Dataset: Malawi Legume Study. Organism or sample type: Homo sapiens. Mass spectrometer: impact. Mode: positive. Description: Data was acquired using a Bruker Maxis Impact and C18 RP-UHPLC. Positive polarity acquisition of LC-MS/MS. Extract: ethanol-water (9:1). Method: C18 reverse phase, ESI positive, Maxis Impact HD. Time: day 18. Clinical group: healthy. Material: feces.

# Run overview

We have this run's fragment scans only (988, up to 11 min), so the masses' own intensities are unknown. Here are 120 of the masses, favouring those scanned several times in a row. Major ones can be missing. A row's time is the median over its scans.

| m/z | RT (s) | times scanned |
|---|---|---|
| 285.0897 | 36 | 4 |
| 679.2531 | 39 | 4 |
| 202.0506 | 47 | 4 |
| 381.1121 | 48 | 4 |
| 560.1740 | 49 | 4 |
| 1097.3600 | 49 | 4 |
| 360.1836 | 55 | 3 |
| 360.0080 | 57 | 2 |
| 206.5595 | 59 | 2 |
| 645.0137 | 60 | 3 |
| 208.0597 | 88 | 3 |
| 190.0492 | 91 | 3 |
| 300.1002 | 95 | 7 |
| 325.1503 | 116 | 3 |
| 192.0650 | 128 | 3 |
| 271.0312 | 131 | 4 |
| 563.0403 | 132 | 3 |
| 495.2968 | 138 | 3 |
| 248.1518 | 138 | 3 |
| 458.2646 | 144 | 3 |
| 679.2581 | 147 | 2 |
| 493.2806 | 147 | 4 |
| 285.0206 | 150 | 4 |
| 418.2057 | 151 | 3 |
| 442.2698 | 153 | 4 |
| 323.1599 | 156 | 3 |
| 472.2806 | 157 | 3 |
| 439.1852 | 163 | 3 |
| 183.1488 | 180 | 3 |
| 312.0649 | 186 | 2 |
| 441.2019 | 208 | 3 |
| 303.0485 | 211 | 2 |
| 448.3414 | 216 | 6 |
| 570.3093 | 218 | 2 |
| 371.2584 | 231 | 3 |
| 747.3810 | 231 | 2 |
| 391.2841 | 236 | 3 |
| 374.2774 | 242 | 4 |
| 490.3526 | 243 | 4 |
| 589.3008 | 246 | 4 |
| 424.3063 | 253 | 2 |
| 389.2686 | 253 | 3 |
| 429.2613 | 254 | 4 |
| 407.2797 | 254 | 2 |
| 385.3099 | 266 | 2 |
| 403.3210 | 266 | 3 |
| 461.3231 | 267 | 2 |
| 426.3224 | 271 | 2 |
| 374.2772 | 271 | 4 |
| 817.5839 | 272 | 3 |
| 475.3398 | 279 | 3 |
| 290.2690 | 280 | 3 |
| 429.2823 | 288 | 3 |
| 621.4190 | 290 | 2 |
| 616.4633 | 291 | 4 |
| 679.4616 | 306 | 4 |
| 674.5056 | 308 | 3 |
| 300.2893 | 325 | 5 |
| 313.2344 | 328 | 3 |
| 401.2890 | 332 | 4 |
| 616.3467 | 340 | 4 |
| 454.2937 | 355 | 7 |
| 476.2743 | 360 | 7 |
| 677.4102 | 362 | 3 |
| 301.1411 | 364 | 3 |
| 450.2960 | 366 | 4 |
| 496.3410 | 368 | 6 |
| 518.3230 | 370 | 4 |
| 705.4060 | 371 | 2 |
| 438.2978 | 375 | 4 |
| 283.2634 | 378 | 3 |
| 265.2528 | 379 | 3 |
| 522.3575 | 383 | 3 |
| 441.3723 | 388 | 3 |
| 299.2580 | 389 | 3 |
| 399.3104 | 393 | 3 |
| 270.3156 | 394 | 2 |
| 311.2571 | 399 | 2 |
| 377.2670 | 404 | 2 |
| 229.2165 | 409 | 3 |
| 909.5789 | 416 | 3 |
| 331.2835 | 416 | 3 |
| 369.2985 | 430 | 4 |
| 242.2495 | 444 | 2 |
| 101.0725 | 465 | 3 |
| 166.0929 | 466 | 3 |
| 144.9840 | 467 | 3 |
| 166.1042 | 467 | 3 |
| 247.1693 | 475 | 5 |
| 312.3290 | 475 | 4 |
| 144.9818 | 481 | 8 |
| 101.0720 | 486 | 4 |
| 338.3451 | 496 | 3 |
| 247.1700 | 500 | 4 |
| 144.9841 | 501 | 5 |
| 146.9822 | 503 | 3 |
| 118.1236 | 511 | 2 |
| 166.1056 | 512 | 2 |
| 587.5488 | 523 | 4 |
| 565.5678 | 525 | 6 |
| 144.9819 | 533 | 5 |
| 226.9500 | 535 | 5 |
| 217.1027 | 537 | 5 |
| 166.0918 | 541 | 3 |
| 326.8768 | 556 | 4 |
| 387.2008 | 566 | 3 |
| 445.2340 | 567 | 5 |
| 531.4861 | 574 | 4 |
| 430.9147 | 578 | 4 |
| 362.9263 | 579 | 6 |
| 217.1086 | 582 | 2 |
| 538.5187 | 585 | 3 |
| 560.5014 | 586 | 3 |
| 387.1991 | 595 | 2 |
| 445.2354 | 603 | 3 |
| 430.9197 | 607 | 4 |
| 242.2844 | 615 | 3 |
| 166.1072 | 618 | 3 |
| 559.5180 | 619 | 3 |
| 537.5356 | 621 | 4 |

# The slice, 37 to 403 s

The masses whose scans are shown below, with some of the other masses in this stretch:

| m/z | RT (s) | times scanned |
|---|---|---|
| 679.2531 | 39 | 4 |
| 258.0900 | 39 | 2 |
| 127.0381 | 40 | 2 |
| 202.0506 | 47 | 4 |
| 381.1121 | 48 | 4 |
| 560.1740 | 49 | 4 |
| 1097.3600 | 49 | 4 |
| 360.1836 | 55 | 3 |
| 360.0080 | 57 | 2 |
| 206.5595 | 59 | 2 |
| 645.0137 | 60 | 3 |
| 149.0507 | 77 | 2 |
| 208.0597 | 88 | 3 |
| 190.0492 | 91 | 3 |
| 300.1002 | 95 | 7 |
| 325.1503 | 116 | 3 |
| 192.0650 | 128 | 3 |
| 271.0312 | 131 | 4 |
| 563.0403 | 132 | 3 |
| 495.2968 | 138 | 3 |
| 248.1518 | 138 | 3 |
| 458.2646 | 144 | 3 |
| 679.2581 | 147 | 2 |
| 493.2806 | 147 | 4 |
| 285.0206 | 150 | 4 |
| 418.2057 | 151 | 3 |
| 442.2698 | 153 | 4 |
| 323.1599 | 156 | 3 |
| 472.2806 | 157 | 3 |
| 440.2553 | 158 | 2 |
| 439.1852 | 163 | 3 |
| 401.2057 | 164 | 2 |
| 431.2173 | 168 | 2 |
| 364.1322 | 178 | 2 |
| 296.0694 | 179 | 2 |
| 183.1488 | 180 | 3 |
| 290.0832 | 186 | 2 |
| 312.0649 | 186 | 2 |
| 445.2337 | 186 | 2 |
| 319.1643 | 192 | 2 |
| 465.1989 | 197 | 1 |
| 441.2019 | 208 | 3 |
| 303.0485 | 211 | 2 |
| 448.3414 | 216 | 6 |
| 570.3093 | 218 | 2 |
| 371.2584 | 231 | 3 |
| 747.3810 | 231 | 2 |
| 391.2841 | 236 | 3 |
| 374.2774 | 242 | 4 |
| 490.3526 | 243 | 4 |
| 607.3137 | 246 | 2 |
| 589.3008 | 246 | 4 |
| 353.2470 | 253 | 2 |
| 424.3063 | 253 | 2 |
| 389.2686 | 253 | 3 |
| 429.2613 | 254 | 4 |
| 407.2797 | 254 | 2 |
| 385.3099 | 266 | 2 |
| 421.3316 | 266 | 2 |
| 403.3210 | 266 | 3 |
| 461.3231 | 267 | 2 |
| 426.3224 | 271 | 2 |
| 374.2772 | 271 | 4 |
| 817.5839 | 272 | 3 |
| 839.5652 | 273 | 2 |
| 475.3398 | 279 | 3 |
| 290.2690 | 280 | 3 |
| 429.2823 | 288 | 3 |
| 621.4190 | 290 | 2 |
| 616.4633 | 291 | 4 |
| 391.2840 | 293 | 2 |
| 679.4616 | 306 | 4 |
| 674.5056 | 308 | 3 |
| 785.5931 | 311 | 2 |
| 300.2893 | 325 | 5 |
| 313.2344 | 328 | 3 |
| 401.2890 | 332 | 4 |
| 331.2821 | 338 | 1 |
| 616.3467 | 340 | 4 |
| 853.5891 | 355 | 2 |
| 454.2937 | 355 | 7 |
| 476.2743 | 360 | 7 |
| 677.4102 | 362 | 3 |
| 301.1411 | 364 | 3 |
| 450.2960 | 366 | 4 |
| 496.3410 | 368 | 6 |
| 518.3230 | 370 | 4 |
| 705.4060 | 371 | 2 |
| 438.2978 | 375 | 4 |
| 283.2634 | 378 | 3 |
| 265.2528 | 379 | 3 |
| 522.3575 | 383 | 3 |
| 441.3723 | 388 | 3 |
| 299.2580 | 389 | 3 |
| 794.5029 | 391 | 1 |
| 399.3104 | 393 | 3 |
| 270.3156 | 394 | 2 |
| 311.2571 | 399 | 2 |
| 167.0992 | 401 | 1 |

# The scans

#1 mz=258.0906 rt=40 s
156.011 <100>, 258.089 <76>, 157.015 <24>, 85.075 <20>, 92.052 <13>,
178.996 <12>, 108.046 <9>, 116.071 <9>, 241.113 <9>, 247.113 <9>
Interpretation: Likely formula C10H15N3O3S ([M+H]+, ion C10H16N3O3S+). Confidence 0.83. Class: Benzene and substituted derivatives.
Assigned peaks: 85.075 C4H9N2+ loss of C6H7NO3S; 116.071 C5H10NO2+ loss of C5H6N2OS; 156.011 C6H6NO2S+ loss of C4H10N2O; 258.089 C10H16N3O3S+ (precursor)

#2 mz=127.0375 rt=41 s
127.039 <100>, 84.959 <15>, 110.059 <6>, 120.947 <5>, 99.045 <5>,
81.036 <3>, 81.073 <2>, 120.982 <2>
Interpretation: Reads as inorganic or metal-containing ion. A better scan would help confirm this. Confidence 0.74.

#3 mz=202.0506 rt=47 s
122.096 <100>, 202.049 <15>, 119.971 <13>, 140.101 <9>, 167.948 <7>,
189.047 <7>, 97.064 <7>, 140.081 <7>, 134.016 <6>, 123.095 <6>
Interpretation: The ion is C6H13NNaO3S+. A better scan would help confirm this. Some main peaks are unassigned, so the spectrum may be mixed.

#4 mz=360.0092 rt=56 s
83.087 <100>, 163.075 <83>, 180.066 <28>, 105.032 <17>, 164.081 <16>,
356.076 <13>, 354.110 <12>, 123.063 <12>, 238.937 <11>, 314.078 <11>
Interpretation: By mass alone: 83.087 C6H11+.

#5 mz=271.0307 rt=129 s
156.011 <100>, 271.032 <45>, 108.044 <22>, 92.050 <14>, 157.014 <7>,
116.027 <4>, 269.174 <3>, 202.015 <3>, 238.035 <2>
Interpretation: sulfamethizole, C9H10N4O2S2, [M+H]+, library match (level 2). SMILES c1(S(=O)(=O)Nc2nnc(C)s2)ccc(N)cc1. Class: Benzenoids / Benzene and substituted derivatives.
Assigned peaks: 92.050 C6H6N+ from *c1ccc(N)cc1; 108.044 C6H6NO+ loss of C3H5N3OS2; 116.027 C3H6N3S+ loss of C6H5NO2S; 156.011 C6H6NO2S+ from *S(=O)(=O)c1ccc(N)cc1; 271.032 C9H11N4O2S2+ (precursor)

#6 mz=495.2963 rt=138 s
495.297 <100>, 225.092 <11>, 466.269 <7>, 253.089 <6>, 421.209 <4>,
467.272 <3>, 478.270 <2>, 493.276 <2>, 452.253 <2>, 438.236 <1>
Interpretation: Likely formula C28H38N4O4 ([M+H]+, ion C28H39N4O4+). Confidence 0.95.
Assigned peaks: 225.092 C15H13O2+; 421.209 C25H29N2O4+ loss of C3H10N2; 438.236 C25H32N3O4+ loss of C3H7N; 452.253 C26H34N3O4+ loss of C2H5N; 466.269 C27H36N3O4+ loss of CH3N; 478.270 C28H36N3O4+ loss of NH3; 495.297 C28H39N4O4+ (precursor)
Ranked candidates for C28H38N4O4 [M+H]+: 0.08 O=C1CC2NCCCNCCCCN(CCCN1)C(=O)CCc1ccc(O)c(c1)Oc1ccc2cc1 (in silico); 0.03 O=C1CC2NCCCNCCCCN(CCCN1)C(=O)C(Cc1ccc(O)cc1)c1cc2ccc1O (in silico); 0.89 other

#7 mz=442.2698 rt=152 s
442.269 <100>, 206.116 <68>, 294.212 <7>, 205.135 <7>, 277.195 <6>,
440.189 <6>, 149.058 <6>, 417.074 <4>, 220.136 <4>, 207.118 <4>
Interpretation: Tentative composition C25H36N3O4+. Confidence 0.57.
Assigned peaks: 205.135 C12H17N2O+; 206.116 C12H16NO2+; 277.195 C21H25+ loss of C4H11N3O4; 442.269 C25H36N3O4+ (precursor)

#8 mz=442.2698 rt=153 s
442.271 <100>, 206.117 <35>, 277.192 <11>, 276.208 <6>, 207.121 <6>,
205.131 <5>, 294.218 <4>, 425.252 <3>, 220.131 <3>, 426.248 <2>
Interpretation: Likely formula C25H35N3O4 ([M+H]+, ion C25H36N3O4+). Confidence 0.87. Class: Phenols.
Assigned peaks: 206.117 C12H16NO2+; 220.131 C8H18N3O4+; 276.208 C16H26N3O+ loss of C9H10O3; 277.192 C16H25N2O2+ loss of C9H11NO2; 294.218 C16H28N3O2+ loss of C9H8O2; 442.271 C25H36N3O4+ (precursor)
Ranked candidates for C25H35N3O4 [M+H]+: 0.11 NCCCCN(CCCNC(=O)CCc1ccc(O)cc1)C(=O)CCc1ccc(O)cc1 (in silico); 0.05 O=C(CCc1ccc(O)cc1)NCCCCNCCCNC(=O)CCc1ccc(O)cc1 (in silico); 0.84 other

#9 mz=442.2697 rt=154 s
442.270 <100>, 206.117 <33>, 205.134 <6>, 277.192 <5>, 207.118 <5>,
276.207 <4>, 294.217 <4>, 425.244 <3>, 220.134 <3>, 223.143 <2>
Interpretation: Likely formula C25H35N3O4 ([M+H]+, ion C25H36N3O4+). Confidence 0.88. Class: Phenols.
Assigned peaks: 205.134 C12H17N2O+; 206.117 C12H16NO2+; 220.134 C13H18NO2+; 223.143 C12H19N2O2+; 276.207 C16H26N3O+ loss of C9H10O3; 277.192 C16H25N2O2+ loss of C9H11NO2; 294.217 C16H28N3O2+ loss of C9H8O2; 425.244 C25H33N2O4+ loss of NH3; 442.270 C25H36N3O4+ (precursor)
Ranked candidates for C25H35N3O4 [M+H]+: 0.11 NCCCCN(CCCNC(=O)CCc1ccc(O)cc1)C(=O)CCc1ccc(O)cc1 (in silico); 0.05 O=C(CCc1ccc(O)cc1)NCCCCNCCCNC(=O)CCc1ccc(O)cc1 (in silico); 0.84 other

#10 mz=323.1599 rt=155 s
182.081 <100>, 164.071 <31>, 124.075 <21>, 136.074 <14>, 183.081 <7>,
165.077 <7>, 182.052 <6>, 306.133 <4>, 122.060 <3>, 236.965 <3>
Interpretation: Tentative composition C16H23N2O5+. Confidence 0.51.
Assigned peaks: 124.075 C7H10NO+ loss of C9H13NO4; 164.071 C9H10NO2+ loss of C7H13NO3; 182.081 C9H12NO3+ loss of C7H11NO2; 183.081 C13H11O+

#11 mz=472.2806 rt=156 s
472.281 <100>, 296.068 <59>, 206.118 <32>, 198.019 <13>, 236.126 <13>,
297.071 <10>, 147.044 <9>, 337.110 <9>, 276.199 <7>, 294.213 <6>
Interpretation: The ion is C26H38N3O5+. A better scan would help confirm this.

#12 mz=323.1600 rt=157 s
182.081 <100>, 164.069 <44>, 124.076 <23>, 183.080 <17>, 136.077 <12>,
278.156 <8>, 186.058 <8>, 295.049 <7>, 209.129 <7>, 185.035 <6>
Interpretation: Tentative composition C16H23N2O5+. A better scan would help confirm this. Confidence 0.76.
Assigned peaks: 124.076 C7H10NO+ loss of C9H13NO4; 136.077 C8H10NO+ loss of C8H13NO4; 164.069 C9H10NO2+ loss of C7H13NO3; 182.081 C9H12NO3+ loss of C7H11NO2; 183.080 C13H11O+; 209.129 C11H17N2O2+ loss of C5H6O3

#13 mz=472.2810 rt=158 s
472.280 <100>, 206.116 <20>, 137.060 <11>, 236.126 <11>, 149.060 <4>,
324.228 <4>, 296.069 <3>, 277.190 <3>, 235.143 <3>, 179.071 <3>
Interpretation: Likely formula C26H37N3O5 ([M+H]+, ion C26H38N3O5+). Confidence 0.88. Class: Phenols. A better scan would help confirm this.
Assigned peaks: 137.060 C8H9O2+; 149.060 C9H9O2+; 179.071 C10H11O3+; 235.143 C13H19N2O2+; 277.190 C16H25N2O2+ loss of C10H13NO3; 324.228 C17H30N3O3+ loss of C9H8O2; 472.280 C26H38N3O5+ (precursor)

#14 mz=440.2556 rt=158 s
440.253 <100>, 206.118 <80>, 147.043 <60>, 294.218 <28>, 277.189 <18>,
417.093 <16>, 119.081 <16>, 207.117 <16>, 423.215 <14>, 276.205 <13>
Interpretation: Likely formula C25H33N3O4 ([M+H]+, ion C25H34N3O4+). Confidence 0.83.
Assigned peaks: 119.081 C4H11N2O2+; 206.118 C12H16NO2+; 207.117 C16H15+; 277.189 C16H25N2O2+ loss of C9H9NO2; 294.218 C16H28N3O2+ loss of C9H6O2; 440.253 C25H34N3O4+ (precursor)
Ranked candidates for C25H33N3O4 [M+H]+: 0.20 O=C(C=Cc1ccc(O)cc1)NCCCCNCCCNC(=O)CCc1ccc(O)cc1 (in silico); 0.80 other

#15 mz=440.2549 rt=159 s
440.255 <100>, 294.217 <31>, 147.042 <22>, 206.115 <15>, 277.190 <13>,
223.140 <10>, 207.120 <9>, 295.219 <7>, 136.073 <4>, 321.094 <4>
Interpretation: Likely formula C25H33N3O4 ([M+H]+, ion C25H34N3O4+). Confidence 0.91.
Assigned peaks: 206.115 C7H16N3O4+; 277.190 C16H25N2O2+ loss of C9H9NO2; 294.217 C16H28N3O2+ loss of C9H6O2; 440.255 C25H34N3O4+ (precursor)
Ranked candidates for C25H33N3O4 [M+H]+: 0.19 O=C(C=Cc1ccc(O)cc1)NCCCCNCCCNC(=O)CCc1ccc(O)cc1 (in silico); 0.03 O=C(C=Cc1ccc(O)cc1)NCCCNCCCCNC(=O)CCc1ccc(O)cc1 (in silico); 0.78 other

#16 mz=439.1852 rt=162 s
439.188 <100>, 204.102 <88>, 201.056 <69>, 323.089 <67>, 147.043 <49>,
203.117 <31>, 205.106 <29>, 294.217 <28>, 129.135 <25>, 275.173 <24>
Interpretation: Tentative composition C24H27N2O6+. A better scan would help confirm this. Confidence 0.68.
Assigned peaks: 147.043 C9H7O2+; 203.117 C12H15N2O+; 204.102 C12H14NO2+; 323.089 C19H15O5+ loss of C5H12N2O; 439.188 C24H27N2O6+ (precursor)

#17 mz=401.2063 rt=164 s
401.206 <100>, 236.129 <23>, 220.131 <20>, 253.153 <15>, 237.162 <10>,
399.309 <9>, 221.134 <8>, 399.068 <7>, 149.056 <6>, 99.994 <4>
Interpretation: The ion is C22H29N2O5+. A better scan would help confirm this.

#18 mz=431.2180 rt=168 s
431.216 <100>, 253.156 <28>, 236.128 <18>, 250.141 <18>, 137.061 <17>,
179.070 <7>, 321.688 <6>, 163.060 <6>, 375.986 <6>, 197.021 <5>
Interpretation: Tentative composition C23H31N2O6+. Confidence 0.80.
Assigned peaks: 137.061 C8H9O2+; 163.060 C6H11O5+; 179.070 C10H11O3+; 236.128 C13H18NO3+ loss of C10H13NO3; 253.156 C13H21N2O3+ loss of C10H10O3; 431.216 C23H31N2O6+ (precursor)

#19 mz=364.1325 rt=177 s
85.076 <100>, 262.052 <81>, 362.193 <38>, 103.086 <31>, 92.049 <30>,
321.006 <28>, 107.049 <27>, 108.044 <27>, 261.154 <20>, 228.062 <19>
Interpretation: By mass alone: 103.086 C4H11N2O+, 85.076 C4H9N2+.

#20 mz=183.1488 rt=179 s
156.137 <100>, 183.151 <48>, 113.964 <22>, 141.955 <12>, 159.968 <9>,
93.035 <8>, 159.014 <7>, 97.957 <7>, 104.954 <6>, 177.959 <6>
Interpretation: Likely formula C10H18N2O ([M+H]+, ion C10H19N2O+). A better scan would help confirm this. Confidence 0.87.
Assigned peaks: 156.137 C9H18NO+ loss of HCN; 183.151 C10H19N2O+ (precursor)

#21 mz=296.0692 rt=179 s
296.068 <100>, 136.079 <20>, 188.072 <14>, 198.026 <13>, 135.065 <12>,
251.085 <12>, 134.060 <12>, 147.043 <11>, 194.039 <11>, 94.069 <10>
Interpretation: Tentative composition C12H14N3O4S+.

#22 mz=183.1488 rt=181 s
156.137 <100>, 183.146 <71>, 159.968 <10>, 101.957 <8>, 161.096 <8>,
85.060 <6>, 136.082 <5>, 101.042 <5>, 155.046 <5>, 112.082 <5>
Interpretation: Candidate ion formulas, none certain: C10H19N2O+, score 0.12. Losses from the precursor: HCN to 156.137.

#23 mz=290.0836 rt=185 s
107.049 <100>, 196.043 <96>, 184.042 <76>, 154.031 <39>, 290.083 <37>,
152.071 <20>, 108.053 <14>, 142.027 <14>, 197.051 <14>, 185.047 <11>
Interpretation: Likely formula C15H15NO3S ([M+H]+, ion C15H16NO3S+). Confidence 0.97.
Assigned peaks: 107.049 C7H7O+ loss of C8H9NO2S; 152.071 C8H10NO2+ loss of C7H6OS; 154.031 C7H8NOS+ loss of C8H8O2; 184.042 C8H10NO2S+ loss of C7H6O; 196.043 C9H10NO2S+ loss of C6H6O; 290.083 C15H16NO3S+ (precursor)

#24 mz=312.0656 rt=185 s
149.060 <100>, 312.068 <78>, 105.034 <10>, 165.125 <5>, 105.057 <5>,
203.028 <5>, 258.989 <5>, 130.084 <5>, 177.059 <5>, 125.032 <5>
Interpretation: Comes out with scan 23, and together they fit one molecule, C15H15NO3S, as [M+H]+ there and [M+Na]+ here. The ion is then C15H15NNaO3S+.
Assigned peaks: 105.034 C7H5O+; 149.060 C9H9O2+ loss of C6H6NNaOS; 312.068 C15H15NNaO3S+ (precursor)

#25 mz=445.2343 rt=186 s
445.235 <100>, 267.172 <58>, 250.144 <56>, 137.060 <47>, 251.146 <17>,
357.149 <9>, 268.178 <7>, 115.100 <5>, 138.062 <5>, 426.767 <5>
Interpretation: Likely formula C24H32N2O6 ([M+H]+, ion C24H33N2O6+). Confidence 0.75.
Assigned peaks: 137.060 C8H9O2+; 250.144 C14H20NO3+ loss of C10H13NO3; 267.172 C14H23N2O3+ loss of C10H10O3; 445.235 C24H33N2O6+ (precursor)
Ranked candidates for C24H32N2O6 [M+H]+: 0.38 JBIR-94, COc1cc(CCC(=O)NCCCCNC(=O)CCc2ccc(O)c(OC)c2)ccc1O; 0.62 other

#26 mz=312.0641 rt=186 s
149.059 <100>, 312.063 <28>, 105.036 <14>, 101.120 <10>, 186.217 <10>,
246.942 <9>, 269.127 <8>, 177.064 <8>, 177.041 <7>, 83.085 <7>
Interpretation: Appears at about the same time as scan 23, and together they fit one molecule, C15H15NO3S, as [M+H]+ there and [M+Na]+ here. So this ion is probably C15H15NNaO3S+.
Assigned peaks: 83.085 C6H11+; 105.036 C4H9OS+; 149.059 C9H9O2+ loss of C6H6NNaOS; 312.063 C15H15NNaO3S+ (precursor)

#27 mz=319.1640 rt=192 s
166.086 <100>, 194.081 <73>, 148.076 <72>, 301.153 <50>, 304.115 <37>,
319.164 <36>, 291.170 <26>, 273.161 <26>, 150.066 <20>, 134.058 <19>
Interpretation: Likely formula C17H22N2O4 ([M+H]+, ion C17H23N2O4+). Confidence 0.91.
Assigned peaks: 148.076 C9H10NO+ loss of C8H13NO3; 166.086 C9H12NO2+ loss of C8H11NO2; 194.081 C10H12NO3+ loss of C7H11NO; 273.161 C16H21N2O2+ loss of CH2O2; 291.170 C16H23N2O3+ loss of CO; 301.153 C17H21N2O3+ loss of H2O; 319.164 C17H23N2O4+ (precursor)

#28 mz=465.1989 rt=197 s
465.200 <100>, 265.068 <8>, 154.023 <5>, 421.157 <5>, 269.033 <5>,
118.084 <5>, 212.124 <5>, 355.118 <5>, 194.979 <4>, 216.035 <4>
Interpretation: Likely formula C24H30N2O6 ([M+Na]+, ion C24H30N2NaO6+). This ion alone may not settle the call. Confidence 0.91.
Assigned peaks: 212.124 C9H19NNaO3+; 265.068 C11H14NaO6+; 465.200 C24H30N2NaO6+ (precursor)

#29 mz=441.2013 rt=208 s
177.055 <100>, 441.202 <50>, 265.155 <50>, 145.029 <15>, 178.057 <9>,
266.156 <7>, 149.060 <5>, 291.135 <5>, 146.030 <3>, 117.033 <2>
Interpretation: Tentative: Diferuloyl putrescine (C24H28N2O6, [M+H]+), COc1cc(C=CC(=O)NCCCCNC(=O)C=Cc2ccc(O)c(OC)c2)ccc1O, or a close isomer. (Phenols).
Assigned peaks: 117.033 C8H5O+; 145.029 C9H5O2+; 149.060 C9H9O2+; 177.055 C10H9O3+; 265.155 C14H21N2O3+ loss of C10H8O3; 291.135 C15H19N2O4+ loss of C9H10O2; 441.202 C24H29N2O6+ (precursor)

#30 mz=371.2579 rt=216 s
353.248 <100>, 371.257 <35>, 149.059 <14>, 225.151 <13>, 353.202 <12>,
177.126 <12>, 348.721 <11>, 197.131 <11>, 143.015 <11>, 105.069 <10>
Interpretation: The ion is C24H35O3+. Confidence 0.92.
Assigned peaks: 105.069 C8H9+; 149.059 C9H9O2+; 353.248 C24H33O2+ loss of H2O; 371.257 C24H35O3+ (precursor)

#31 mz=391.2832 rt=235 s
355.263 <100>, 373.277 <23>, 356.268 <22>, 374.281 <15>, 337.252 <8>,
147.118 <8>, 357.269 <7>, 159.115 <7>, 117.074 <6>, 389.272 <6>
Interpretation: The ion is C24H39O4+. Confidence 1.00. Class: Steroids and steroid derivatives.
Assigned peaks: 147.118 C11H15+; 337.252 C24H33O+ loss of 3 H2O; 355.263 C24H35O2+ loss of 2 H2O

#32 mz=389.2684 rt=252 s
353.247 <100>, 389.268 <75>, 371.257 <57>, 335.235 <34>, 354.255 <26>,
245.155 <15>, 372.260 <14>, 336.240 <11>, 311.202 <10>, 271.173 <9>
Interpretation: The ion is C24H37O4+. Confidence 1.00. Class: Steroids and steroid derivatives.
Assigned peaks: 245.155 C16H21O2+ loss of C8H16O2; 311.202 C21H27O2+; 335.235 C24H31O+ loss of 3 H2O; 353.247 C24H33O2+ loss of 2 H2O; 371.257 C24H35O3+ loss of H2O; 389.268 C24H37O4+ (precursor)

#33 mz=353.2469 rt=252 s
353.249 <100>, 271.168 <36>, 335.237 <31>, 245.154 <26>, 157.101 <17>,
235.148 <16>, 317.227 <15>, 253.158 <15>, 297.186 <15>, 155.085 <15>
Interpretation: The ion is C24H33O2+. Confidence 1.00. Class: Steroids and steroid derivatives.
Assigned peaks: 155.085 C12H11+ loss of C12H22O2; 157.101 C12H13+ loss of C12H20O2; 235.148 C18H19+ loss of C6H14O2; 245.154 C16H21O2+ loss of C8H12; 253.158 C18H21O+ loss of C6H12O; 271.168 C18H23O2+ loss of C6H10; 297.186 C20H25O2+ loss of C4H8; 317.227 C24H29+ loss of 2 H2O; 335.237 C24H31O+ loss of H2O; 353.249 C24H33O2+ (precursor)

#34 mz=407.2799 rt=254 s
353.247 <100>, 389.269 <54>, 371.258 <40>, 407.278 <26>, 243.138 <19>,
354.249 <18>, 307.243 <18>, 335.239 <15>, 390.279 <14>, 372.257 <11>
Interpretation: Formula C24H38O5, ion [M+H]+. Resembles 3-alpha-7-beta-12-keto (CC(CCC(=O)O)C1CCC2C3C(O)CC4CC(O)CCC4(C)C3CC(=O)C12C) but not peak for peak; possibly an isomer. Ambiguous: 7-Ketodeoxycholic acid (CC(CCC(=O)O)C1CCC2C3C(=O)CC4CC(O)CCC4(C)C3CC(O)C12C) fits too. Compound class: Lipids and lipid-like molecules > Steroids and steroid derivatives.
Assigned peaks: 307.243 C23H31+; 335.239 C24H31O+; 353.247 C24H33O2+ loss of 3 H2O; 371.258 C24H35O3+ loss of 2 H2O; 389.269 C24H37O4+ loss of H2O; 407.278 C24H39O5+ (precursor)

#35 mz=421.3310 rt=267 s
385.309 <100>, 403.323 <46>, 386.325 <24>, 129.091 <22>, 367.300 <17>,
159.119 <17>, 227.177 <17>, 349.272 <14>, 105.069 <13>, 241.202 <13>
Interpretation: The ion is C26H45O4+. Confidence 0.99. Class: Steroids and steroid derivatives.
Assigned peaks: 105.069 C8H9+; 129.091 C7H13O2+; 349.272 C22H37O3+ loss of C4H8O; 367.300 C26H39O+ loss of 3 H2O; 385.309 C26H41O2+ loss of 2 H2O; 403.323 C26H43O3+ loss of H2O
Ranked candidates for C26H44O4 [M+H]+: 0.13 Obeticholic acid, CCC1C(O)C2C3CCC(C(C)CCC(=O)O)C3(C)CCC2C2(C)CCC(O)CC12; 0.06 COC(=O)CCC(C)C1CCC2C3C(CCC12C)C1(C)CCC(O)CC1CC3(C)O; 0.05 CCOC(=O)CCC(C)C1CCC2C3C(O)CC4CC(O)CCC4(C)C3CCC12C; 0.76 other

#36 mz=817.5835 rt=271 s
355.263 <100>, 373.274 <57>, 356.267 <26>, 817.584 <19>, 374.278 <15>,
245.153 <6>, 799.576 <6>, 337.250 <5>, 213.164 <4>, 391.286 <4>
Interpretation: The ion is C48H81O10+. Confidence 1.00. Class: Steroids and steroid derivatives.
Assigned peaks: 213.164 C16H21+; 245.153 C16H21O2+; 337.250 C24H33O+; 355.263 C24H35O2+; 373.274 C24H37O3+; 799.576 C48H79O9+ loss of H2O; 817.584 C48H81O10+ (precursor)

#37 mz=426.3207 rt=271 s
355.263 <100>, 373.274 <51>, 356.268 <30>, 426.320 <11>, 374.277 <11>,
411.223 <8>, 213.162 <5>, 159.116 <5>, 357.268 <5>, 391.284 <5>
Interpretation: Neutral formula C24H40O5 ([M+NH4]+); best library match cholic acid, SMILES CC(CCC(=O)O)C1CCC2C3C(O)CC4CC(O)CCC4(C)C3CC(O)C12C. (Lipids and lipid-like molecules > Steroids and steroid derivatives).
Assigned peaks: 159.116 C12H15+; 213.162 C16H21+; 355.263 C24H35O2+; 373.274 C24H37O3+ loss of 2 H2O + NH3; 391.284 C24H39O4+ loss of H2O + NH3; 426.320 C24H44NO5+ (precursor)

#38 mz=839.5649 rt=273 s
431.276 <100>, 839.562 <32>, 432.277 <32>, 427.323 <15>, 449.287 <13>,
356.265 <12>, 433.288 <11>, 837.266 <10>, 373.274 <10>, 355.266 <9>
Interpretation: Comes out with scan 37, and together they fit one molecule, C24H40O5, as [M+NH4]+ there and [2M+Na]+ here. The ion is then C48H80NaO10+.
Assigned peaks: 355.266 C24H35O2+; 427.323 C28H43O3+; 839.562 C48H80NaO10+ (precursor)

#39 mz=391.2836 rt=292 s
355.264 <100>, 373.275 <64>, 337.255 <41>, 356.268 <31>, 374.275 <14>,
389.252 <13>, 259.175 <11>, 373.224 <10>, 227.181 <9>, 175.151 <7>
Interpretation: The ion is C24H39O4+. Confidence 1.00. Class: Steroids and steroid derivatives.
Assigned peaks: 227.181 C17H23+ loss of C7H16O4; 337.255 C24H33O+ loss of 3 H2O; 355.264 C24H35O2+ loss of 2 H2O; 373.275 C24H37O3+ loss of H2O

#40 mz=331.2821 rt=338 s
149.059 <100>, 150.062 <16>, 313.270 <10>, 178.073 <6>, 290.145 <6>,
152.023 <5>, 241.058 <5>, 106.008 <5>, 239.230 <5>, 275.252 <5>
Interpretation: The ion is C19H39O4+. A better scan would help confirm this.

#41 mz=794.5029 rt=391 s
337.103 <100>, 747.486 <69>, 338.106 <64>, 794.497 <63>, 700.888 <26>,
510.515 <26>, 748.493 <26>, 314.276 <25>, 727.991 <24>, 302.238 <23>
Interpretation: Losses from the precursor: CH2O2 to 748.493.

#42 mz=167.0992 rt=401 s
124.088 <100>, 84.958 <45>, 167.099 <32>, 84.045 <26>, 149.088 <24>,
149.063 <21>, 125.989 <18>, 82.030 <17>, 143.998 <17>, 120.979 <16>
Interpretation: Losses from the precursor: H2O to 149.088.

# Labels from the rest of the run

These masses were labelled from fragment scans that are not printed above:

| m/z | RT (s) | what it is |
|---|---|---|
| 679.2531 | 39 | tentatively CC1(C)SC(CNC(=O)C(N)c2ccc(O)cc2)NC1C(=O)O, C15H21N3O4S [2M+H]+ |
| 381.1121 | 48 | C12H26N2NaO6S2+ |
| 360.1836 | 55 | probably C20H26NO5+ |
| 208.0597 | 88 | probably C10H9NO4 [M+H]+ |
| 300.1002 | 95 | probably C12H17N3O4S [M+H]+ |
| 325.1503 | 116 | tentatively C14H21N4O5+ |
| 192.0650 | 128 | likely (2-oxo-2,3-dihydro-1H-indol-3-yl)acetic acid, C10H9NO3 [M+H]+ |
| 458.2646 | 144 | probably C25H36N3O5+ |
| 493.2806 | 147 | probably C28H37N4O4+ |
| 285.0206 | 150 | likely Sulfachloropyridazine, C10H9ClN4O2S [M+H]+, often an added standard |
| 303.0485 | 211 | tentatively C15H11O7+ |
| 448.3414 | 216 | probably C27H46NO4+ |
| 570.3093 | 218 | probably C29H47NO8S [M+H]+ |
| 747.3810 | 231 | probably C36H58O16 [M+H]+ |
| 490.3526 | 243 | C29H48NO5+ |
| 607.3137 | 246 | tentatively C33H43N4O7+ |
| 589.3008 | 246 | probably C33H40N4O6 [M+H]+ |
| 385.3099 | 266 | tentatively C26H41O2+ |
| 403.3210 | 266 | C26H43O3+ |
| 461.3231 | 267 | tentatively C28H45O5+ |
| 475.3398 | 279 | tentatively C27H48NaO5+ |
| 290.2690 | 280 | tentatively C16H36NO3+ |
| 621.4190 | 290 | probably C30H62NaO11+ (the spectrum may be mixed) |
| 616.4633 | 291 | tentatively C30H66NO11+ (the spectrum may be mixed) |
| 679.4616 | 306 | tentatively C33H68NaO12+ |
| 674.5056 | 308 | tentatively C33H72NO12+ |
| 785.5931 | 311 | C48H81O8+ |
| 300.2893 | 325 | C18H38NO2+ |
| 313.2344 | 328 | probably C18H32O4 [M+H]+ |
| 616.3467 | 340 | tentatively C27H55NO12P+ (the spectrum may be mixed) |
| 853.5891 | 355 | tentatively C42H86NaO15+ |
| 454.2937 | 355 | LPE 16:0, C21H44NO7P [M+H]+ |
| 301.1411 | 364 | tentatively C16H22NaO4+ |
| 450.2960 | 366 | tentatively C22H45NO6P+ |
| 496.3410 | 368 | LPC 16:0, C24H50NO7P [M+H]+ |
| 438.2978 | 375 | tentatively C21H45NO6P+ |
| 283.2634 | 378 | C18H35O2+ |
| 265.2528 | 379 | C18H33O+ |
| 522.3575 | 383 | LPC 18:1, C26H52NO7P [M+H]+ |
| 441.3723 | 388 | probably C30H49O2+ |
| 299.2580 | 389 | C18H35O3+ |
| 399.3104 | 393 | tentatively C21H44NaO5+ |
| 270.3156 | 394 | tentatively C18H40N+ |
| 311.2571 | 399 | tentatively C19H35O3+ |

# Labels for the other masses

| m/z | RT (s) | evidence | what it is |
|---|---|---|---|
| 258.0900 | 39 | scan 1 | probably C10H15N3O3S [M+H]+ |
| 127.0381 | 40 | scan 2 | probably an inorganic or metal-containing ion |
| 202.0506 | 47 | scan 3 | probably C6H13NNaO3S+ (the spectrum may be mixed) |
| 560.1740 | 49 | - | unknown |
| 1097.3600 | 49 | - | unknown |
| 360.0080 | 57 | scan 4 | unknown |
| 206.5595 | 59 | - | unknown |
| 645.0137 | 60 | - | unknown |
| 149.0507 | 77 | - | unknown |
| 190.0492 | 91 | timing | probably [M+H-H2O]+ of the molecule that gives 208.0597 (C10H9NO4) |
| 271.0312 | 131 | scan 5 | putatively sulfamethizole, C9H10N4O2S2 [M+H]+, often an added standard |
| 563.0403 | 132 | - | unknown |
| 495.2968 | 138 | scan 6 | probably C28H38N4O4 [M+H]+ |
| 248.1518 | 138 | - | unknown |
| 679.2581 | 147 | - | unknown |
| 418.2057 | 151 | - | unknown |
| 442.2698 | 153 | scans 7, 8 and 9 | probably C25H35N3O4 [M+H]+ |
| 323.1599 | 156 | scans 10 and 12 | tentatively C16H23N2O5+ |
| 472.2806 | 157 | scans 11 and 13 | probably C26H37N3O5 [M+H]+ |
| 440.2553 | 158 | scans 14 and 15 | probably C25H33N3O4 [M+H]+ |
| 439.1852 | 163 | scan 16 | tentatively C24H27N2O6+ |
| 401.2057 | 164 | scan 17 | probably C22H29N2O5+ |
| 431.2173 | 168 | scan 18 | tentatively C23H31N2O6+ |
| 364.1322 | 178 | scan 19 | unknown |
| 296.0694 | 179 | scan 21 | tentatively C12H14N3O4S+ |
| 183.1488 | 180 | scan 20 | probably C10H18N2O [M+H]+ |
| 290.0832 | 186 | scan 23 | probably C15H15NO3S [M+H]+ |
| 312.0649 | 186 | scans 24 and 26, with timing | probably [M+Na]+ of the molecule that gives 290.0832 (C15H15NO3S) |
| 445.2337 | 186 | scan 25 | probably C24H32N2O6 [M+H]+ |
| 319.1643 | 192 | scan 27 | probably C17H22N2O4 [M+H]+ |
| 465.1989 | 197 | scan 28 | probably C24H30N2O6 [M+Na]+ |
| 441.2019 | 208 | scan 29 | tentatively Diferuloyl putrescine or an isomer, C24H28N2O6 [M+H]+ |
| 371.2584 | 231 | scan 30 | C24H35O3+ |
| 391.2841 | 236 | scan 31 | C24H39O4+ |
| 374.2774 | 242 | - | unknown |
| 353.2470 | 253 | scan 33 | C24H33O2+ |
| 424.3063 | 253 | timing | probably [M+NH4]+ of the molecule that gives 407.2797 (tentatively 3-alpha-7-beta-12-keto or an isomer) |
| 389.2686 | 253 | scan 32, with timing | probably [M+H-H2O]+ of the molecule that gives 407.2797 (tentatively 3-alpha-7-beta-12-keto or an isomer) |
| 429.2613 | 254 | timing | probably [M+Na]+ of the molecule that gives 407.2797 (tentatively 3-alpha-7-beta-12-keto or an isomer) |
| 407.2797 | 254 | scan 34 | tentatively 3-alpha-7-beta-12-keto or an isomer, C24H38O5 [M+H]+ |
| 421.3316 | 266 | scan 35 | C26H45O4+ |
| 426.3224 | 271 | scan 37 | putatively cholic acid, C24H40O5 [M+NH4]+ |
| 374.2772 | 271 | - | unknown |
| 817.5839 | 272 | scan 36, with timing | probably [2M+H]+ of the molecule that gives 426.3224 (putatively cholic acid) |
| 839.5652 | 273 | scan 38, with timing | probably [2M+Na]+ of the molecule that gives 426.3224 (putatively cholic acid) |
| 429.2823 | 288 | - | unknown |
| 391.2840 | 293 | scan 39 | C24H39O4+ |
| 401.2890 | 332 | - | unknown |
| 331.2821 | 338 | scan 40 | probably C19H39O4+ |
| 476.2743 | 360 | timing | probably [M+Na]+ of the molecule that gives 454.2937 (LPE 16:0) |
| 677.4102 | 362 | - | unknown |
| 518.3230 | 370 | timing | probably [M+Na]+ of the molecule that gives 496.3410 (LPC 16:0) |
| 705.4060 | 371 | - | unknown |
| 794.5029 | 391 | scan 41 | unknown |
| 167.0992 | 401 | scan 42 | unknown |

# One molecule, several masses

- At 88 s, 2 masses probably come from one molecule, C10H9NO4: 208.0597 [M+H]+ and 190.0492 [M+H-H2O]+.
- At 186 s, 2 masses probably come from one molecule, C15H15NO3S: 290.0832 [M+H]+ and 312.0649 [M+Na]+.
- At 254 s, 4 masses probably come from one molecule, tentatively 3-alpha-7-beta-12-keto or an isomer (C24H38O5): 407.2797 [M+H]+, 429.2613 [M+Na]+, 424.3063 [M+NH4]+ and 389.2686 [M+H-H2O]+.
- At 271 s, 3 masses probably come from one molecule, putatively cholic acid (C24H40O5): 426.3224 [M+NH4]+, 817.5839 [2M+H]+ and 839.5652 [2M+Na]+.
- At 355 s, 2 masses probably come from one molecule, LPE 16:0 (C21H44NO7P): 454.2937 [M+H]+ and 476.2743 [M+Na]+.
- At 368 s, 2 masses probably come from one molecule, LPC 16:0 (C24H50NO7P): 496.3410 [M+H]+ and 518.3230 [M+Na]+.